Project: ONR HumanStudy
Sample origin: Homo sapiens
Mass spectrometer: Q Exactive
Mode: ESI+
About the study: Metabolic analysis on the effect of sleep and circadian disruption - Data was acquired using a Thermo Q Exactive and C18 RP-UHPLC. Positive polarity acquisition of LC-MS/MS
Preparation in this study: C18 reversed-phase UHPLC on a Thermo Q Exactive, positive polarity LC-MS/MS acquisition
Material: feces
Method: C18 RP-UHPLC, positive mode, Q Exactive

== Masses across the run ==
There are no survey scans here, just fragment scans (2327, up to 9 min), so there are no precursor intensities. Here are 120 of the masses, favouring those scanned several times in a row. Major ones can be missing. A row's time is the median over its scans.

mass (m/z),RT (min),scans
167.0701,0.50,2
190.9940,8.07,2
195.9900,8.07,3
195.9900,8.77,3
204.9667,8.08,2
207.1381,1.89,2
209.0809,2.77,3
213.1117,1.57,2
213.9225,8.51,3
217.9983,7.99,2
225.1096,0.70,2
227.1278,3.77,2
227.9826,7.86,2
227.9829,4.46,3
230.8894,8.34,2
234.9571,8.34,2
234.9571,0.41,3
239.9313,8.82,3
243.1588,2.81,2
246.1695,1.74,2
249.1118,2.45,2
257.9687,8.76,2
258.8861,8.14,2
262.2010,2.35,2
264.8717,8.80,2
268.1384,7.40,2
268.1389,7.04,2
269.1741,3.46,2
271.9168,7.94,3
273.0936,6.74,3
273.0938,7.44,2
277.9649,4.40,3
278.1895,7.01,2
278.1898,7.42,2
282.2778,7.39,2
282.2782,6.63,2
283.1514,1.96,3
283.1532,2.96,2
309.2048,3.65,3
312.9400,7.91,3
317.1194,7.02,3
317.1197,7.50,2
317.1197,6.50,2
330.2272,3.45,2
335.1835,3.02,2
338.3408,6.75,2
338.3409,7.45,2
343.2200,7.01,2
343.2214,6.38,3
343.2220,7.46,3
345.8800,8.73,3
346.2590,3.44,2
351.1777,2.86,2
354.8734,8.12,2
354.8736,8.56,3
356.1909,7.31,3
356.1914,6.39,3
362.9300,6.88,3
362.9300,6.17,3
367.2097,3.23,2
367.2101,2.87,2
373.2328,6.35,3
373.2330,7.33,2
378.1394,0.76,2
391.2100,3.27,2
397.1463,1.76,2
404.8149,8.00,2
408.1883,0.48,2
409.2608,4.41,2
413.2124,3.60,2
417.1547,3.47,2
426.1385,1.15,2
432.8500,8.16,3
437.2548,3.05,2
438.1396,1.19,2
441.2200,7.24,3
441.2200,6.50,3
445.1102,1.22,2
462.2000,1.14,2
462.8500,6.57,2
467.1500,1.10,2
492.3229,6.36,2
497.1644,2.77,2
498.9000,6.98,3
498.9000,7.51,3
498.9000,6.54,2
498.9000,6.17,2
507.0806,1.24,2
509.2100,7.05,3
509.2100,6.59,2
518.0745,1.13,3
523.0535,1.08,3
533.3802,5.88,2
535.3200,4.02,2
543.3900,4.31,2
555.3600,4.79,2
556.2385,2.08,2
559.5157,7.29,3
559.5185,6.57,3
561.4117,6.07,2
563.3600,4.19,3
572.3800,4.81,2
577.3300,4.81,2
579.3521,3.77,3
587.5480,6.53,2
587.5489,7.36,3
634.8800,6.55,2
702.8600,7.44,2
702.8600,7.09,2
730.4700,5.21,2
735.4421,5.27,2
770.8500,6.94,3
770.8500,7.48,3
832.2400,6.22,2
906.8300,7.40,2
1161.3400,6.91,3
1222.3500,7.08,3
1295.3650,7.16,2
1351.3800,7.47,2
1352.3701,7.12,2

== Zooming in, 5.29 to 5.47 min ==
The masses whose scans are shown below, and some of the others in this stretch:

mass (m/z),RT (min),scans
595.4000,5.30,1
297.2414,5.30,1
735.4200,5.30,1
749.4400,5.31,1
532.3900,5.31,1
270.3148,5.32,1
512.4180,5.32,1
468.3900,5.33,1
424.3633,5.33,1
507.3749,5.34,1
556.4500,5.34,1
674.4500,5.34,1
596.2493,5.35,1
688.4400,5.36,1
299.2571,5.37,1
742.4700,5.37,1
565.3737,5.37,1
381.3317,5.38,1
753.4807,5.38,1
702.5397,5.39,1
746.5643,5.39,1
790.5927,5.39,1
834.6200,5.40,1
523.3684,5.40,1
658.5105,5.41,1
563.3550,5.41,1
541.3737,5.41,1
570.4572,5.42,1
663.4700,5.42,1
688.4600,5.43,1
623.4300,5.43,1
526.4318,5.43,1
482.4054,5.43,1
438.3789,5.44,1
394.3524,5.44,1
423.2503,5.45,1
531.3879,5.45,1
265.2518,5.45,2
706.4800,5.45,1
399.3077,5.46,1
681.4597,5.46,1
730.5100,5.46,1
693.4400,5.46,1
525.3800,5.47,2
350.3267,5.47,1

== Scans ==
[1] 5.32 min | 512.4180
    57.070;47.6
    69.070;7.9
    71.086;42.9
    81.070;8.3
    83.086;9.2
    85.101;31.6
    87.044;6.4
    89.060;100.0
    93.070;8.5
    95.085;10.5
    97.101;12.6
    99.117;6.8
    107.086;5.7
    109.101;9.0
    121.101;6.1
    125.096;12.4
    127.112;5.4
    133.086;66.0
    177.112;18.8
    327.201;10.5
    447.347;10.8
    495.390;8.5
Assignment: Tentatively Dodecylheptaglycol, CCCCCCCCCCCCOCCOCCOCCOCCOCCOCCOCCO or a related isomer (C26H54O8, [M+NH4]+). Likely class: Organooxygen compounds.
Assigned peaks: m/z 57.070 C4H9+; m/z 69.070 C5H9+; m/z 71.086 C5H11+; m/z 81.070 C6H9+; m/z 83.086 C6H11+; m/z 85.101 C6H13+; m/z 87.044 C4H7O2+; m/z 89.060 C4H9O2+; m/z 93.070 C7H9+; m/z 95.085 C7H11+; m/z 97.101 C7H13+; m/z 99.117 C7H15+; m/z 107.086 C8H11+; m/z 109.101 C8H13+; m/z 121.101 C9H13+; m/z 127.112 C8H15O+; m/z 133.086 C6H13O3+; m/z 177.112 C8H17O4+; m/z 327.201 C14H31O8+ (C12H27N lost); m/z 495.390 C26H55O8+ (NH3 lost)

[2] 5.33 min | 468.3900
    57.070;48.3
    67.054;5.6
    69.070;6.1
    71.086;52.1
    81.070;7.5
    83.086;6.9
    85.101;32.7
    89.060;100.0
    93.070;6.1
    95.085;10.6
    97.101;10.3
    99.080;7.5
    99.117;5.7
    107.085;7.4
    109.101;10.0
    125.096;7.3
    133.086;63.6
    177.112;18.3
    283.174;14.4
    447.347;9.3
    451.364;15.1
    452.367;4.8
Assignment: Tentatively Hexaethylene glycol monododecyl ether, CCCCCCCCCCCCOCCOCCOCCOCCOCCOCCO or a related isomer (C24H50O7, [M+NH4]+). Likely class: Organooxygen compounds.
Assigned peaks: m/z 57.070 C4H9+; m/z 67.054 C5H7+; m/z 69.070 C5H9+; m/z 71.086 C5H11+; m/z 81.070 C6H9+; m/z 83.086 C6H11+; m/z 85.101 C6H13+; m/z 93.070 C7H9+; m/z 95.085 C7H11+; m/z 97.101 C7H13+; m/z 99.080 C6H11O+; m/z 99.117 C7H15+; m/z 107.085 C8H11+; m/z 109.101 C8H13+; m/z 283.174 C12H27O7+ (C12H27N lost); m/z 451.364 C24H51O7+ (NH3 lost)

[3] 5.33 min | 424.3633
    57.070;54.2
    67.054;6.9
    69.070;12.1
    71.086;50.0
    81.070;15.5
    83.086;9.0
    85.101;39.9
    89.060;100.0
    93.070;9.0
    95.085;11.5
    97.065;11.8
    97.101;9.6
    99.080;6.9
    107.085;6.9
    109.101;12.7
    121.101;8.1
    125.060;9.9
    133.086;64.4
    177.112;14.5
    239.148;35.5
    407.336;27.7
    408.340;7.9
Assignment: Tentatively Laureth-5, CCCCCCCCCCCCOCCOCCOCCOCCOCCO or a related isomer (C22H46O6, [M+NH4]+). Likely class: Organooxygen compounds.
Assigned peaks: m/z 57.070 C4H9+; m/z 67.054 C5H7+; m/z 69.070 C5H9+; m/z 71.086 C5H11+; m/z 81.070 C6H9+; m/z 83.086 C6H11+; m/z 85.101 C6H13+; m/z 93.070 C7H9+; m/z 95.085 C7H11+; m/z 97.065 C6H9O+; m/z 97.101 C7H13+; m/z 99.080 C6H11O+; m/z 107.085 C8H11+; m/z 109.101 C8H13+; m/z 121.101 C9H13+; m/z 125.060 C7H9O2+; m/z 239.148 C10H23O6+ (C12H27N lost); m/z 407.336 C22H47O6+ (NH3 lost)

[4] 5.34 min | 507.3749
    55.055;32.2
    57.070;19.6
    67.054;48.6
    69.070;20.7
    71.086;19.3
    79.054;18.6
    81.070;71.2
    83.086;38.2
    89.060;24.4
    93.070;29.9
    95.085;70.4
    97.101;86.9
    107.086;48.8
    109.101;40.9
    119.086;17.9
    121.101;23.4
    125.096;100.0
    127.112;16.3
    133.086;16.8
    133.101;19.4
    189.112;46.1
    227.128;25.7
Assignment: Small ions: 133.101 C10H13+, 121.101 C9H13+, 119.086 C9H11+, 109.101 C8H13+, 107.086 C8H11+, 97.101 C7H13+, 95.085 C7H11+, 93.070 C7H9+, 89.060 C4H9O2+, 83.086 C6H11+, 81.070 C6H9+, 79.054 C6H7+, 71.086 C5H11+, 69.070 C5H9+, 67.054 C5H7+, 57.070 C4H9+, 55.055 C4H7+. Commonly read as 89.060 (polyethylene glycol unit), though other structures fit. Formula: undetermined. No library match.

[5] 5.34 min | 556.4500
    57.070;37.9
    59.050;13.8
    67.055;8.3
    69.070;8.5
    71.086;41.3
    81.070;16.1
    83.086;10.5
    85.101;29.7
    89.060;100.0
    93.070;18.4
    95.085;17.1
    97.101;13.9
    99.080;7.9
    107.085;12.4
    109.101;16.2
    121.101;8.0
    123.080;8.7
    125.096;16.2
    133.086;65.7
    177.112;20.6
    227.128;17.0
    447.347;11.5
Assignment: Small ions: 121.101 C9H13+, 109.101 C8H13+, 107.085 C8H11+, 97.101 C7H13+, 93.070 C7H9+, 89.060 C4H9O2+, 85.101 C6H13+, 83.086 C6H11+, 81.070 C6H9+, 71.086 C5H11+, 69.070 C5H9+, 67.055 C5H7+, 59.050 C3H7O+, 57.070 C4H9+. Commonly read as 89.060 (polyethylene glycol unit), though other structures fit. Formula: undetermined. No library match.

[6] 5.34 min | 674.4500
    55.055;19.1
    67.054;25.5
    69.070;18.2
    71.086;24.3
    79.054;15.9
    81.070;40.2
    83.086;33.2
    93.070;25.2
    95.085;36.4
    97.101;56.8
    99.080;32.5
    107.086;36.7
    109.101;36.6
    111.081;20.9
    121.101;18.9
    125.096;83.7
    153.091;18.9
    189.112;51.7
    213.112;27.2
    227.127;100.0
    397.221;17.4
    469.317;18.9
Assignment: Best ion formula, uncertain: C35H64NO11+.
Assigned peaks: m/z 55.055 C4H7+; m/z 67.054 C5H7+; m/z 69.070 C5H9+; m/z 71.086 C5H11+; m/z 79.054 C6H7+; m/z 81.070 C6H9+; m/z 83.086 C6H11+; m/z 93.070 C7H9+; m/z 95.085 C7H11+; m/z 97.101 C7H13+; m/z 99.080 C6H11O+; m/z 107.086 C8H11+; m/z 109.101 C8H13+; m/z 111.081 C7H11O+; m/z 121.101 C9H13+; m/z 153.091 C9H13O2+; m/z 189.112 C9H17O4+; m/z 213.112 C11H17O4+; m/z 227.127 C12H19O4+; m/z 397.221 C21H33O7+; m/z 469.317 C26H45O7+

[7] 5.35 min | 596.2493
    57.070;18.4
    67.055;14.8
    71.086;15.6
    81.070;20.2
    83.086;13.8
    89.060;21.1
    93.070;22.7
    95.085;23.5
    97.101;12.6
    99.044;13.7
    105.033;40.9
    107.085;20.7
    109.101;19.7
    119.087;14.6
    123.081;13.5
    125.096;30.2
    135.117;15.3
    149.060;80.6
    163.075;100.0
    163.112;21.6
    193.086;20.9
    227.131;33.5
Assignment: Best ion formula, uncertain: C32H38NO10+. A better scan would help confirm this.
Assigned peaks: m/z 57.070 C4H9+; m/z 67.055 C5H7+; m/z 71.086 C5H11+; m/z 81.070 C6H9+; m/z 83.086 C6H11+; m/z 89.060 C4H9O2+; m/z 93.070 C7H9+; m/z 95.085 C7H11+; m/z 97.101 C7H13+; m/z 99.044 C5H7O2+; m/z 105.033 C7H5O+; m/z 107.085 C8H11+; m/z 109.101 C8H13+; m/z 119.087 C9H11+; m/z 135.117 C10H15+; m/z 149.060 C9H9O2+; m/z 163.075 C10H11O2+; m/z 163.112 C11H15O+; m/z 193.086 C11H13O3+

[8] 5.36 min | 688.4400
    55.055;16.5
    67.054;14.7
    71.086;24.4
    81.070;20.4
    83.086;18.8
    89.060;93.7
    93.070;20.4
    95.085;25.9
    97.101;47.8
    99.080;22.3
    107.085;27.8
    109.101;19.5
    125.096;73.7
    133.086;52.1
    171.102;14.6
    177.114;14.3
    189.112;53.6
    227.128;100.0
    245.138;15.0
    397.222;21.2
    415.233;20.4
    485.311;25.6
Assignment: Small ions: 109.101 C8H13+, 107.085 C8H11+, 97.101 C7H13+, 95.085 C7H11+, 93.070 C7H9+, 89.060 C4H9O2+, 83.086 C6H11+, 81.070 C6H9+, 71.086 C5H11+, 67.054 C5H7+, 55.055 C4H7+. Commonly read as 89.060 (polyethylene glycol unit), though other structures fit. Formula candidates: C39H62NO9+, score 0.12. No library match.

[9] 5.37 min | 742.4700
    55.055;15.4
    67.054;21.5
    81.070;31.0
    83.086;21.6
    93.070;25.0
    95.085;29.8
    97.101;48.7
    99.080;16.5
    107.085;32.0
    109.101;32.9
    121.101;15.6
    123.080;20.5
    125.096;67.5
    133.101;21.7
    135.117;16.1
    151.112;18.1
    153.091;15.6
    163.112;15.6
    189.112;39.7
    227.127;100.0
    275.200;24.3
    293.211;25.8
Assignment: Small ions: 135.117 C10H15+, 133.101 C10H13+, 109.101 C8H13+, 97.101 C7H13+, 93.070 C7H9+, 83.086 C6H11+, 81.070 C6H9+, 67.054 C5H7+, 55.055 C4H7+. Formula candidates: C39H68NO12+, score 0.12; C46H64NO7+, score 0.09. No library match.

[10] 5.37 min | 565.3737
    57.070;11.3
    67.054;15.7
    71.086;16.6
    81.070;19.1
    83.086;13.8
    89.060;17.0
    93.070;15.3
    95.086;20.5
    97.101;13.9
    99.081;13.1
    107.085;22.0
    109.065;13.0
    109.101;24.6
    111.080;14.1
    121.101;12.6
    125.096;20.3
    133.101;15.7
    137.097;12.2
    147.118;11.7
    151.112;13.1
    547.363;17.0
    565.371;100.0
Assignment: Best ion formula, uncertain: C30H54NaO8+. This ion alone may not settle the call.
Assigned peaks: m/z 57.070 C4H9+; m/z 67.054 C5H7+; m/z 71.086 C5H11+; m/z 81.070 C6H9+; m/z 83.086 C6H11+; m/z 93.070 C7H9+; m/z 95.086 C7H11+; m/z 97.101 C7H13+; m/z 99.081 C6H11O+; m/z 107.085 C8H11+; m/z 109.065 C7H9O+; m/z 109.101 C8H13+; m/z 111.080 C7H11O+; m/z 121.101 C9H13+; m/z 133.101 C10H13+; m/z 137.097 C9H13O+; m/z 147.118 C11H15+; m/z 151.112 C10H15O+; m/z 547.363 C30H52NaO7+ (H2O lost); m/z 565.371 precursor

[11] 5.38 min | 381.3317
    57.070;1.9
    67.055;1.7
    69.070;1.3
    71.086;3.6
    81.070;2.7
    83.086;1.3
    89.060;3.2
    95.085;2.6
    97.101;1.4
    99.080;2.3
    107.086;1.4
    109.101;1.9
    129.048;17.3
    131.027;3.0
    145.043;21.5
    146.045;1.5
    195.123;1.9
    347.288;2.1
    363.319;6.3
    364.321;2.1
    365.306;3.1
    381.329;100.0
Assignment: Losses from the precursor: H2O to 363.319. Small ions: 109.101 C8H13+, 107.086 C8H11+, 97.101 C7H13+, 95.085 C7H11+, 89.060 C4H9O2+, 83.086 C6H11+, 81.070 C6H9+, 71.086 C5H11+, 69.070 C5H9+, 67.055 C5H7+, 57.070 C4H9+. Formula: undetermined. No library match.

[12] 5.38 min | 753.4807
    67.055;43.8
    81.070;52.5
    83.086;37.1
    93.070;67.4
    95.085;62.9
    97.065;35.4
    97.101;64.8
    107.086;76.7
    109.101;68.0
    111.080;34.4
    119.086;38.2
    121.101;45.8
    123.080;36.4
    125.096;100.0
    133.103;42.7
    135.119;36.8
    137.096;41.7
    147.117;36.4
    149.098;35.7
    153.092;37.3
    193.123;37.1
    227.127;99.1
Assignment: Best ion formula, uncertain: C41H69O12+.
Assigned peaks: m/z 67.055 C5H7+; m/z 81.070 C6H9+; m/z 83.086 C6H11+; m/z 93.070 C7H9+; m/z 95.085 C7H11+; m/z 97.065 C6H9O+; m/z 97.101 C7H13+; m/z 107.086 C8H11+; m/z 109.101 C8H13+; m/z 111.080 C7H11O+; m/z 119.086 C9H11+; m/z 121.101 C9H13+; m/z 137.096 C9H13O+; m/z 147.117 C11H15+; m/z 153.092 C9H13O2+; m/z 193.123 C12H17O2+; m/z 227.127 C12H19O4+

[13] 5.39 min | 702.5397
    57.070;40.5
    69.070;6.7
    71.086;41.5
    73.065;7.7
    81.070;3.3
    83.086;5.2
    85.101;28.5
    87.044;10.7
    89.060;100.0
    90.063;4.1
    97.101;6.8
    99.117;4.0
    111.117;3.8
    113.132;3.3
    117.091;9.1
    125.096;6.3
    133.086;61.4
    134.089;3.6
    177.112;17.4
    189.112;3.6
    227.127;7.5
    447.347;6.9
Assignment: Likely formula C35H72O12 ([M+NH4]+, ion C35H76NO12+). Likely class: Organooxygen compounds.
Assigned peaks: m/z 57.070 C4H9+; m/z 69.070 C5H9+; m/z 71.086 C5H11+; m/z 73.065 C4H9O+; m/z 83.086 C6H11+; m/z 85.101 C6H13+; m/z 87.044 C4H7O2+; m/z 89.060 C4H9O2+; m/z 97.101 C7H13+; m/z 99.117 C7H15+; m/z 117.091 C6H13O2+; m/z 133.086 C6H13O3+; m/z 177.112 C8H17O4+; m/z 227.127 C12H19O4+

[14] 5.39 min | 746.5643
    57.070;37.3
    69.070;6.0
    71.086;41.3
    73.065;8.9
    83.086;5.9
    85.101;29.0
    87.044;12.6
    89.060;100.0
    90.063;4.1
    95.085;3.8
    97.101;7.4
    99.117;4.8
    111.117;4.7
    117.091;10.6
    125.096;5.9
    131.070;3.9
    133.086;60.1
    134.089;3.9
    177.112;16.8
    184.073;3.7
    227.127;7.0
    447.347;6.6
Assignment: Likely formula C37H76O13 ([M+NH4]+, ion C37H80NO13+). Likely class: Organooxygen compounds.
Assigned peaks: m/z 57.070 C4H9+; m/z 69.070 C5H9+; m/z 71.086 C5H11+; m/z 73.065 C4H9O+; m/z 83.086 C6H11+; m/z 85.101 C6H13+; m/z 87.044 C4H7O2+; m/z 89.060 C4H9O2+; m/z 97.101 C7H13+; m/z 99.117 C7H15+; m/z 111.117 C8H15+; m/z 117.091 C6H13O2+; m/z 133.086 C6H13O3+; m/z 177.112 C8H17O4+; m/z 227.127 C12H19O4+

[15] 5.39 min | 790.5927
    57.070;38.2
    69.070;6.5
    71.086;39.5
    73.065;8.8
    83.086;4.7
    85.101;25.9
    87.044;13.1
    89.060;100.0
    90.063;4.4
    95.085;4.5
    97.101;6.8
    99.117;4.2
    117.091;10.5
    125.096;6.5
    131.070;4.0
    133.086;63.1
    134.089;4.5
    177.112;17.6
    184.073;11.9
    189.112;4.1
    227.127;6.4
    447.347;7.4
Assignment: Likely formula C39H80O14 ([M+NH4]+, ion C39H84NO14+). Likely class: Organooxygen compounds.
Possible structures for C39H80O14 [M+NH4]+ (probability): CCCCCCCCCCCCCOCCOCCOCCOCCOCCOCCOCCOCCOCCOCCOCCOCCOCCO: 0.26; CC(C)CCCCCCCCCCOCCOCCOCCOCCOCCOCCOCCOCCOCCOCCOCCOCCOCCO: 0.05; something else: 0.69
Assigned peaks: m/z 57.070 C4H9+; m/z 69.070 C5H9+; m/z 71.086 C5H11+; m/z 73.065 C4H9O+; m/z 83.086 C6H11+; m/z 85.101 C6H13+; m/z 87.044 C4H7O2+; m/z 89.060 C4H9O2+; m/z 95.085 C7H11+; m/z 97.101 C7H13+; m/z 99.117 C7H15+; m/z 117.091 C6H13O2+; m/z 131.070 C6H11O3+; m/z 133.086 C6H13O3+; m/z 177.112 C8H17O4+; m/z 189.112 C9H17O4+; m/z 227.127 C12H19O4+

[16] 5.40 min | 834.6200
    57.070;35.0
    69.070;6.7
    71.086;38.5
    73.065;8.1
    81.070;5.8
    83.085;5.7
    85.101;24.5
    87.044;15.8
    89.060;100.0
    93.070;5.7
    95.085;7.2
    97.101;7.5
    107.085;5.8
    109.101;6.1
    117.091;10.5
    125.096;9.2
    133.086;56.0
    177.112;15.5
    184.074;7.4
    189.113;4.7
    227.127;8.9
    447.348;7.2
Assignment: Likely formula C41H84O15 ([M+NH4]+, ion C41H88NO15+). Likely class: Organooxygen compounds.
Possible structures for C41H84O15 [M+NH4]+ (probability): CCCCCCCCCCCCCOCCOCCOCCOCCOCCOCCOCCOCCOCCOCCOCCOCCOCCOCCO: 0.28; CC(C)CCCCCCCCCCOCCOCCOCCOCCOCCOCCOCCOCCOCCOCCOCCOCCOCCOCCO: 0.06; something else: 0.66
Assigned peaks: m/z 57.070 C4H9+; m/z 69.070 C5H9+; m/z 71.086 C5H11+; m/z 73.065 C4H9O+; m/z 81.070 C6H9+; m/z 83.085 C6H11+; m/z 85.101 C6H13+; m/z 87.044 C4H7O2+; m/z 89.060 C4H9O2+; m/z 93.070 C7H9+; m/z 95.085 C7H11+; m/z 97.101 C7H13+; m/z 107.085 C8H11+; m/z 109.101 C8H13+; m/z 117.091 C6H13O2+; m/z 133.086 C6H13O3+; m/z 177.112 C8H17O4+; m/z 189.113 C9H17O4+; m/z 227.127 C12H19O4+; m/z 447.348 C28H47O4+

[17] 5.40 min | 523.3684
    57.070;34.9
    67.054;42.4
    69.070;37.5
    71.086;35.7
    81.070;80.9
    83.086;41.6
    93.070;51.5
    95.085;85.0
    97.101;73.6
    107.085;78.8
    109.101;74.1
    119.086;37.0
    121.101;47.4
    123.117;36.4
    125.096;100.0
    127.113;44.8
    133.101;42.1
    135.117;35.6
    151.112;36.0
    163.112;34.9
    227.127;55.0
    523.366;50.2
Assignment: Small ions: 127.113 C8H15O+, 121.101 C9H13+, 119.086 C9H11+, 109.101 C8H13+, 107.085 C8H11+, 97.101 C7H13+, 83.086 C6H11+, 81.070 C6H9+, 71.086 C5H11+, 69.070 C5H9+, 67.054 C5H7+, 57.070 C4H9+. Formula: undetermined. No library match.

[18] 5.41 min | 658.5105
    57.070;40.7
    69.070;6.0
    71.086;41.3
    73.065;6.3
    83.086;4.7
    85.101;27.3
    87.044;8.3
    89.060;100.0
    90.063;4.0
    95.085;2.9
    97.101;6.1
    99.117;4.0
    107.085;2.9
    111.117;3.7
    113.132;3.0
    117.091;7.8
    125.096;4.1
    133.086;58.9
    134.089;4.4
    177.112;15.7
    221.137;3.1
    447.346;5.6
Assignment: Tentatively C13-Alcohol-10-ethoxylate, CCCCCCCCCCCCCOCCOCCOCCOCCOCCOCCOCCOCCOCCOCCO or a related isomer (C33H68O11, [M+NH4]+). Likely class: Organooxygen compounds.
Possible structures for C33H68O11 [M+NH4]+ (probability): C13-Alcohol-10-ethoxylate, CCCCCCCCCCCCCOCCOCCOCCOCCOCCOCCOCCOCCOCCOCCO: 0.38; CC(C)CCCCCCCCCCOCCOCCOCCOCCOCCOCCOCCOCCOCCOCCO: 0.04; something else: 0.58
Assigned peaks: m/z 57.070 C4H9+; m/z 69.070 C5H9+; m/z 71.086 C5H11+; m/z 73.065 C4H9O+; m/z 83.086 C6H11+; m/z 85.101 C6H13+; m/z 87.044 C4H7O2+; m/z 89.060 C4H9O2+; m/z 97.101 C7H13+; m/z 99.117 C7H15+; m/z 117.091 C6H13O2+; m/z 133.086 C6H13O3+; m/z 177.112 C8H17O4+

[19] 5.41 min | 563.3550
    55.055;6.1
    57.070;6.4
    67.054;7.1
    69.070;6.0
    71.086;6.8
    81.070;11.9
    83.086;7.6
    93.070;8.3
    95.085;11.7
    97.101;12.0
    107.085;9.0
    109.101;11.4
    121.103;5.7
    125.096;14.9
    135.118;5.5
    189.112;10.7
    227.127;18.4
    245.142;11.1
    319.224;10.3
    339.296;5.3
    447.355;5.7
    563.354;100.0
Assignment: Likely formula C30H52O8 ([M+Na]+, ion C30H52NaO8+). This ion alone may not settle the call.
Assigned peaks: m/z 55.055 C4H7+; m/z 57.070 C4H9+; m/z 67.054 C5H7+; m/z 69.070 C5H9+; m/z 71.086 C5H11+; m/z 81.070 C6H9+; m/z 83.086 C6H11+; m/z 93.070 C7H9+; m/z 95.085 C7H11+; m/z 97.101 C7H13+; m/z 107.085 C8H11+; m/z 109.101 C8H13+; m/z 121.103 C9H13+; m/z 189.112 C9H17O4+; m/z 319.224 C18H32NaO3+; m/z 563.354 precursor

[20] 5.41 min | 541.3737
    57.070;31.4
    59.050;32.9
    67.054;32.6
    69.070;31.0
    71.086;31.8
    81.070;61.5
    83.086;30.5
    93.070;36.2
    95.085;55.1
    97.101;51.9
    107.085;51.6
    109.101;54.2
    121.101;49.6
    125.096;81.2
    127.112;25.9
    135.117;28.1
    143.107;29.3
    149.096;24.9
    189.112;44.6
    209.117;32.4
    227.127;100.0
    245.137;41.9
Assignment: Appears at about the same time as scan 19, and the two masses fit one molecule, C30H52O8, as [M+Na]+ there and [M+H]+ here. The ion is then C30H53O8+.
Assigned peaks: m/z 57.070 C4H9+; m/z 59.050 C3H7O+; m/z 67.054 C5H7+; m/z 69.070 C5H9+; m/z 71.086 C5H11+; m/z 81.070 C6H9+; m/z 83.086 C6H11+; m/z 93.070 C7H9+; m/z 95.085 C7H11+; m/z 97.101 C7H13+; m/z 107.085 C8H11+; m/z 109.101 C8H13+; m/z 121.101 C9H13+; m/z 127.112 C8H15O+; m/z 135.117 C10H15+; m/z 143.107 C8H15O2+; m/z 149.096 C10H13O+; m/z 189.112 C9H17O4+; m/z 209.117 C12H17O3+; m/z 227.127 C12H19O4+; m/z 245.137 C12H21O5+

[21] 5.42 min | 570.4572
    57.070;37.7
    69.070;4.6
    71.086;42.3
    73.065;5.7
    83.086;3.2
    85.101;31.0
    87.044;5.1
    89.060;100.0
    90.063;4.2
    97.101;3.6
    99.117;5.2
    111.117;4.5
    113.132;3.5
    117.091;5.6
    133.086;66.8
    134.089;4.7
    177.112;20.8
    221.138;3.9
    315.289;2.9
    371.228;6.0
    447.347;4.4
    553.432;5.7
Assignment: Tentatively CCCCCCCCCCCCCOCCOCCOCCOCCOCCOCCOCCOCCO or a related isomer (C29H60O9, [M+NH4]+). Likely class: Organooxygen compounds.
Possible structures for C29H60O9 [M+NH4]+ (probability): CCCCCCCCCCCCCOCCOCCOCCOCCOCCOCCOCCOCCO: 0.41; CC(C)CCCCCCCCCCOCCOCCOCCOCCOCCOCCOCCOCCO: 0.10; something else: 0.49
Assigned peaks: m/z 57.070 C4H9+; m/z 69.070 C5H9+; m/z 71.086 C5H11+; m/z 73.065 C4H9O+; m/z 85.101 C6H13+; m/z 87.044 C4H7O2+; m/z 89.060 C4H9O2+; m/z 99.117 C7H15+; m/z 111.117 C8H15+; m/z 117.091 C6H13O2+; m/z 133.086 C6H13O3+; m/z 177.112 C8H17O4+; m/z 371.228 C16H35O9+ (C13H29N lost); m/z 553.432 C29H61O9+ (NH3 lost)

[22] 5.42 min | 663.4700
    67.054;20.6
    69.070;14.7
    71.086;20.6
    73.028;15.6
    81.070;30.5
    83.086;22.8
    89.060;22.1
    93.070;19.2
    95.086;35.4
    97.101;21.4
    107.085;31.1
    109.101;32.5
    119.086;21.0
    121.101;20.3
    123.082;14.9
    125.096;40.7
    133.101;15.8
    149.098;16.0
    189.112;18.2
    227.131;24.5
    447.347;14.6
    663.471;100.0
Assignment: Elutes with scan 18, and the two masses fit one molecule, C33H68O11, as [M+NH4]+ there and [M+Na]+ here. The ion is then C33H68NaO11+.
Assigned peaks: m/z 67.054 C5H7+; m/z 69.070 C5H9+; m/z 71.086 C5H11+; m/z 73.028 C3H5O2+; m/z 81.070 C6H9+; m/z 83.086 C6H11+; m/z 89.060 C4H9O2+; m/z 93.070 C7H9+; m/z 95.086 C7H11+; m/z 97.101 C7H13+; m/z 107.085 C8H11+; m/z 109.101 C8H13+; m/z 119.086 C9H11+; m/z 121.101 C9H13+; m/z 133.101 C10H13+; m/z 189.112 C9H17O4+; m/z 663.471 precursor

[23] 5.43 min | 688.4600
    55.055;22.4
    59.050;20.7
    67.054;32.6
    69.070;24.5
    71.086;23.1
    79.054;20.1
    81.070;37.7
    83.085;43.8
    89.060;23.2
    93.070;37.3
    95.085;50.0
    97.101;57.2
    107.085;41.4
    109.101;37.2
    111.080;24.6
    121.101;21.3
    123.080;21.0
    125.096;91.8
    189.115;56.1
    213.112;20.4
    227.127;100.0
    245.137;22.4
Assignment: Best ion formula, uncertain: C36H66NO11+. This ion alone may not settle the call.
Assigned peaks: m/z 55.055 C4H7+; m/z 59.050 C3H7O+; m/z 67.054 C5H7+; m/z 69.070 C5H9+; m/z 71.086 C5H11+; m/z 79.054 C6H7+; m/z 81.070 C6H9+; m/z 83.085 C6H11+; m/z 89.060 C4H9O2+; m/z 93.070 C7H9+; m/z 95.085 C7H11+; m/z 97.101 C7H13+; m/z 107.085 C8H11+; m/z 109.101 C8H13+; m/z 111.080 C7H11O+; m/z 121.101 C9H13+; m/z 213.112 C11H17O4+; m/z 227.127 C12H19O4+; m/z 245.137 C12H21O5+

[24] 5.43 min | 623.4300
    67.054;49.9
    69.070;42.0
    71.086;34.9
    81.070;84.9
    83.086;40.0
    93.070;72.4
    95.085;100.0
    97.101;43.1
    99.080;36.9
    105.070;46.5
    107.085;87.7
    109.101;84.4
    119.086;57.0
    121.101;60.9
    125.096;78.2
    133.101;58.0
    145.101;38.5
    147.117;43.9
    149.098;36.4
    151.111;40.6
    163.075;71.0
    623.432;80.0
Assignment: Small ions: 147.117 C11H15+, 133.101 C10H13+, 121.101 C9H13+, 119.086 C9H11+, 109.101 C8H13+, 107.085 C8H11+, 97.101 C7H13+, 93.070 C7H9+, 83.086 C6H11+, 81.070 C6H9+, 71.086 C5H11+, 69.070 C5H9+, 67.054 C5H7+. Formula candidates: C39H59O6+, score 0.15. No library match.

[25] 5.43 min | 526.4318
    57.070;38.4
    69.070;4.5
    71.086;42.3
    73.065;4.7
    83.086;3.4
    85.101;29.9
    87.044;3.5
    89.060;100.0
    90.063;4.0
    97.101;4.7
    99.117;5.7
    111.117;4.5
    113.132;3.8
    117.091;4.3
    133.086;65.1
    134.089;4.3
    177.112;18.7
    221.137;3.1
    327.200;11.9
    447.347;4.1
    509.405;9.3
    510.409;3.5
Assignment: Tentatively CCCCCCCCCCCCCOCCOCCOCCOCCOCCOCCOCCO or a related isomer (C27H56O8, [M+NH4]+). Likely class: Organooxygen compounds.
Assigned peaks: m/z 57.070 C4H9+; m/z 69.070 C5H9+; m/z 71.086 C5H11+; m/z 73.065 C4H9O+; m/z 85.101 C6H13+; m/z 97.101 C7H13+; m/z 99.117 C7H15+; m/z 111.117 C8H15+; m/z 117.091 C6H13O2+; m/z 327.200 C14H31O8+ (C13H29N lost); m/z 509.405 C27H57O8+ (NH3 lost)

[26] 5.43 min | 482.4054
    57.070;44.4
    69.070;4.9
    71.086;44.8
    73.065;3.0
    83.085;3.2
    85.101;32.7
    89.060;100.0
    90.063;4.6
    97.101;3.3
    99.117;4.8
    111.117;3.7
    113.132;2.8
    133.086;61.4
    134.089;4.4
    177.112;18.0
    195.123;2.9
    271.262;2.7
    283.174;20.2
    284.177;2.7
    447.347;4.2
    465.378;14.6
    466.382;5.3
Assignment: Likely formula C25H52O7 ([M+NH4]+, ion C25H56NO7+). Likely class: Organooxygen compounds.
Assigned peaks: m/z 57.070 C4H9+; m/z 69.070 C5H9+; m/z 71.086 C5H11+; m/z 85.101 C6H13+; m/z 99.117 C7H15+; m/z 283.174 C12H27O7+ (C13H29N lost); m/z 465.378 C25H53O7+ (NH3 lost)

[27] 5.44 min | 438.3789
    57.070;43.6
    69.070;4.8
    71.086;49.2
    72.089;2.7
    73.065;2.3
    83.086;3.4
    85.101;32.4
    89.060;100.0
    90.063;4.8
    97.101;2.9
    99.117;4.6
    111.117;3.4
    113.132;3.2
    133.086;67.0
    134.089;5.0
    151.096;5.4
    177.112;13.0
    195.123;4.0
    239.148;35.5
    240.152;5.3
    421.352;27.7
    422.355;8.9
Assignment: Likely formula C23H48O6 ([M+NH4]+, ion C23H52NO6+). Likely class: Organooxygen compounds.
Assigned peaks: m/z 57.070 C4H9+; m/z 69.070 C5H9+; m/z 71.086 C5H11+; m/z 85.101 C6H13+; m/z 99.117 C7H15+; m/z 151.096 C6H15O4+; m/z 239.148 C10H23O6+ (C13H29N lost); m/z 421.352 C23H49O6+ (NH3 lost)

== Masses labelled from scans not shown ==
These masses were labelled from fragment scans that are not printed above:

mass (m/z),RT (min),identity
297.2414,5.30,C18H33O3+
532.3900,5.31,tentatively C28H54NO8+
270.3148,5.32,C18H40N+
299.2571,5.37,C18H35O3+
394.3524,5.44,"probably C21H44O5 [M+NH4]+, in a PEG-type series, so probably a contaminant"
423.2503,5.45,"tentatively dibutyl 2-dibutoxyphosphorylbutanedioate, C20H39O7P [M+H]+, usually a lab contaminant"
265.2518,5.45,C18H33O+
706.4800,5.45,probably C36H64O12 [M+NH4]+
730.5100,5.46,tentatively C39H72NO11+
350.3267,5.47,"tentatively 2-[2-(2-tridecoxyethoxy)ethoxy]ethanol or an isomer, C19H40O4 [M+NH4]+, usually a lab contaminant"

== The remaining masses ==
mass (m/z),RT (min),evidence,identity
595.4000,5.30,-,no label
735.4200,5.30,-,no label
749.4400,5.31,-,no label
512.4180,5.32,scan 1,"tentatively Dodecylheptaglycol or an isomer, C26H54O8 [M+NH4]+, usually a lab contaminant"
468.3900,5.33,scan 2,"tentatively Hexaethylene glycol monododecyl ether or an isomer, C24H50O7 [M+NH4]+, usually a lab contaminant"
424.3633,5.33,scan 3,"tentatively Laureth-5 or an isomer, C22H46O6 [M+NH4]+, usually a lab contaminant"
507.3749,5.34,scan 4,no label
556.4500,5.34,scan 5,no label
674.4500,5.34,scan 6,tentatively C35H64NO11+
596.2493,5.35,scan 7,tentatively C32H38NO10+
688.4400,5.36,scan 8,no label
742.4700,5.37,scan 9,no label
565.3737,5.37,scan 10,tentatively C30H54NaO8+
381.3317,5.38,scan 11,no label
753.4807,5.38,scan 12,tentatively C41H69O12+
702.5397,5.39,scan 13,probably C35H72O12 [M+NH4]+
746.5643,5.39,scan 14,probably C37H76O13 [M+NH4]+
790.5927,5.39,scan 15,probably C39H80O14 [M+NH4]+
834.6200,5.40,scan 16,probably C41H84O15 [M+NH4]+
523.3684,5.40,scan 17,no label
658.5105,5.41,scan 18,"tentatively C13-Alcohol-10-ethoxylate or an isomer, C33H68O11 [M+NH4]+, usually a lab contaminant"
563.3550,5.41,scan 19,probably C30H52O8 [M+Na]+
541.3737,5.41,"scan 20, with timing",probably [M+H]+ of the molecule that gives 563.3550 (C30H52O8)
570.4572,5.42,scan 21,"tentatively CCCCCCCCCCCCCOCCOCCOCCOCCOCCOCCOCCOCCO or an isomer, C29H60O9 [M+NH4]+, usually a lab contaminant"
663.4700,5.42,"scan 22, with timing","probably [M+Na]+ of the molecule that gives 658.5105 (tentatively C13-Alcohol-10-ethoxylate or an isomer), usually a lab contaminant"
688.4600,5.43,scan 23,tentatively C36H66NO11+
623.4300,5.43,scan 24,no label
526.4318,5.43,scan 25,"tentatively CCCCCCCCCCCCCOCCOCCOCCOCCOCCOCCOCCO or an isomer, C27H56O8 [M+NH4]+, usually a lab contaminant"
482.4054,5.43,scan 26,"probably C25H52O7 [M+NH4]+, in a PEG-type series, so probably a contaminant"
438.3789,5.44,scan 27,"probably C23H48O6 [M+NH4]+, in a PEG-type series, so probably a contaminant"
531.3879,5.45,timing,"probably [M+Na]+ of the molecule that gives 526.4318 (tentatively CCCCCCCCCCCCCOCCOCCOCCOCCOCCOCCOCCO or an isomer), usually a lab contaminant"
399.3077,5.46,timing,"probably [M+Na]+ of the molecule that gives 394.3524 (C21H44O5), in a PEG-type series, so probably a contaminant"
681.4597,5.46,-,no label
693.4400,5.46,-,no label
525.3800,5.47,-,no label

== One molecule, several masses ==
- At 5.41 min, 2 masses probably come from one molecule, tentatively C13-Alcohol-10-ethoxylate or an isomer (C33H68O11), usually a lab contaminant: 658.5105 [M+NH4]+ and 663.4700 [M+Na]+.
- At 5.41 min, 2 masses probably come from one molecule, C30H52O8: 563.3550 [M+Na]+ and 541.3737 [M+H]+.
- At 5.43 min, 2 masses probably come from one molecule, tentatively CCCCCCCCCCCCCOCCOCCOCCOCCOCCOCCOCCO or an isomer (C27H56O8), usually a lab contaminant: 526.4318 [M+NH4]+ and 531.3879 [M+Na]+.
- At 5.44 min, 2 masses probably come from one molecule, C21H44O5, in a PEG-type series, so probably a contaminant: 394.3524 [M+NH4]+ and 399.3077 [M+Na]+.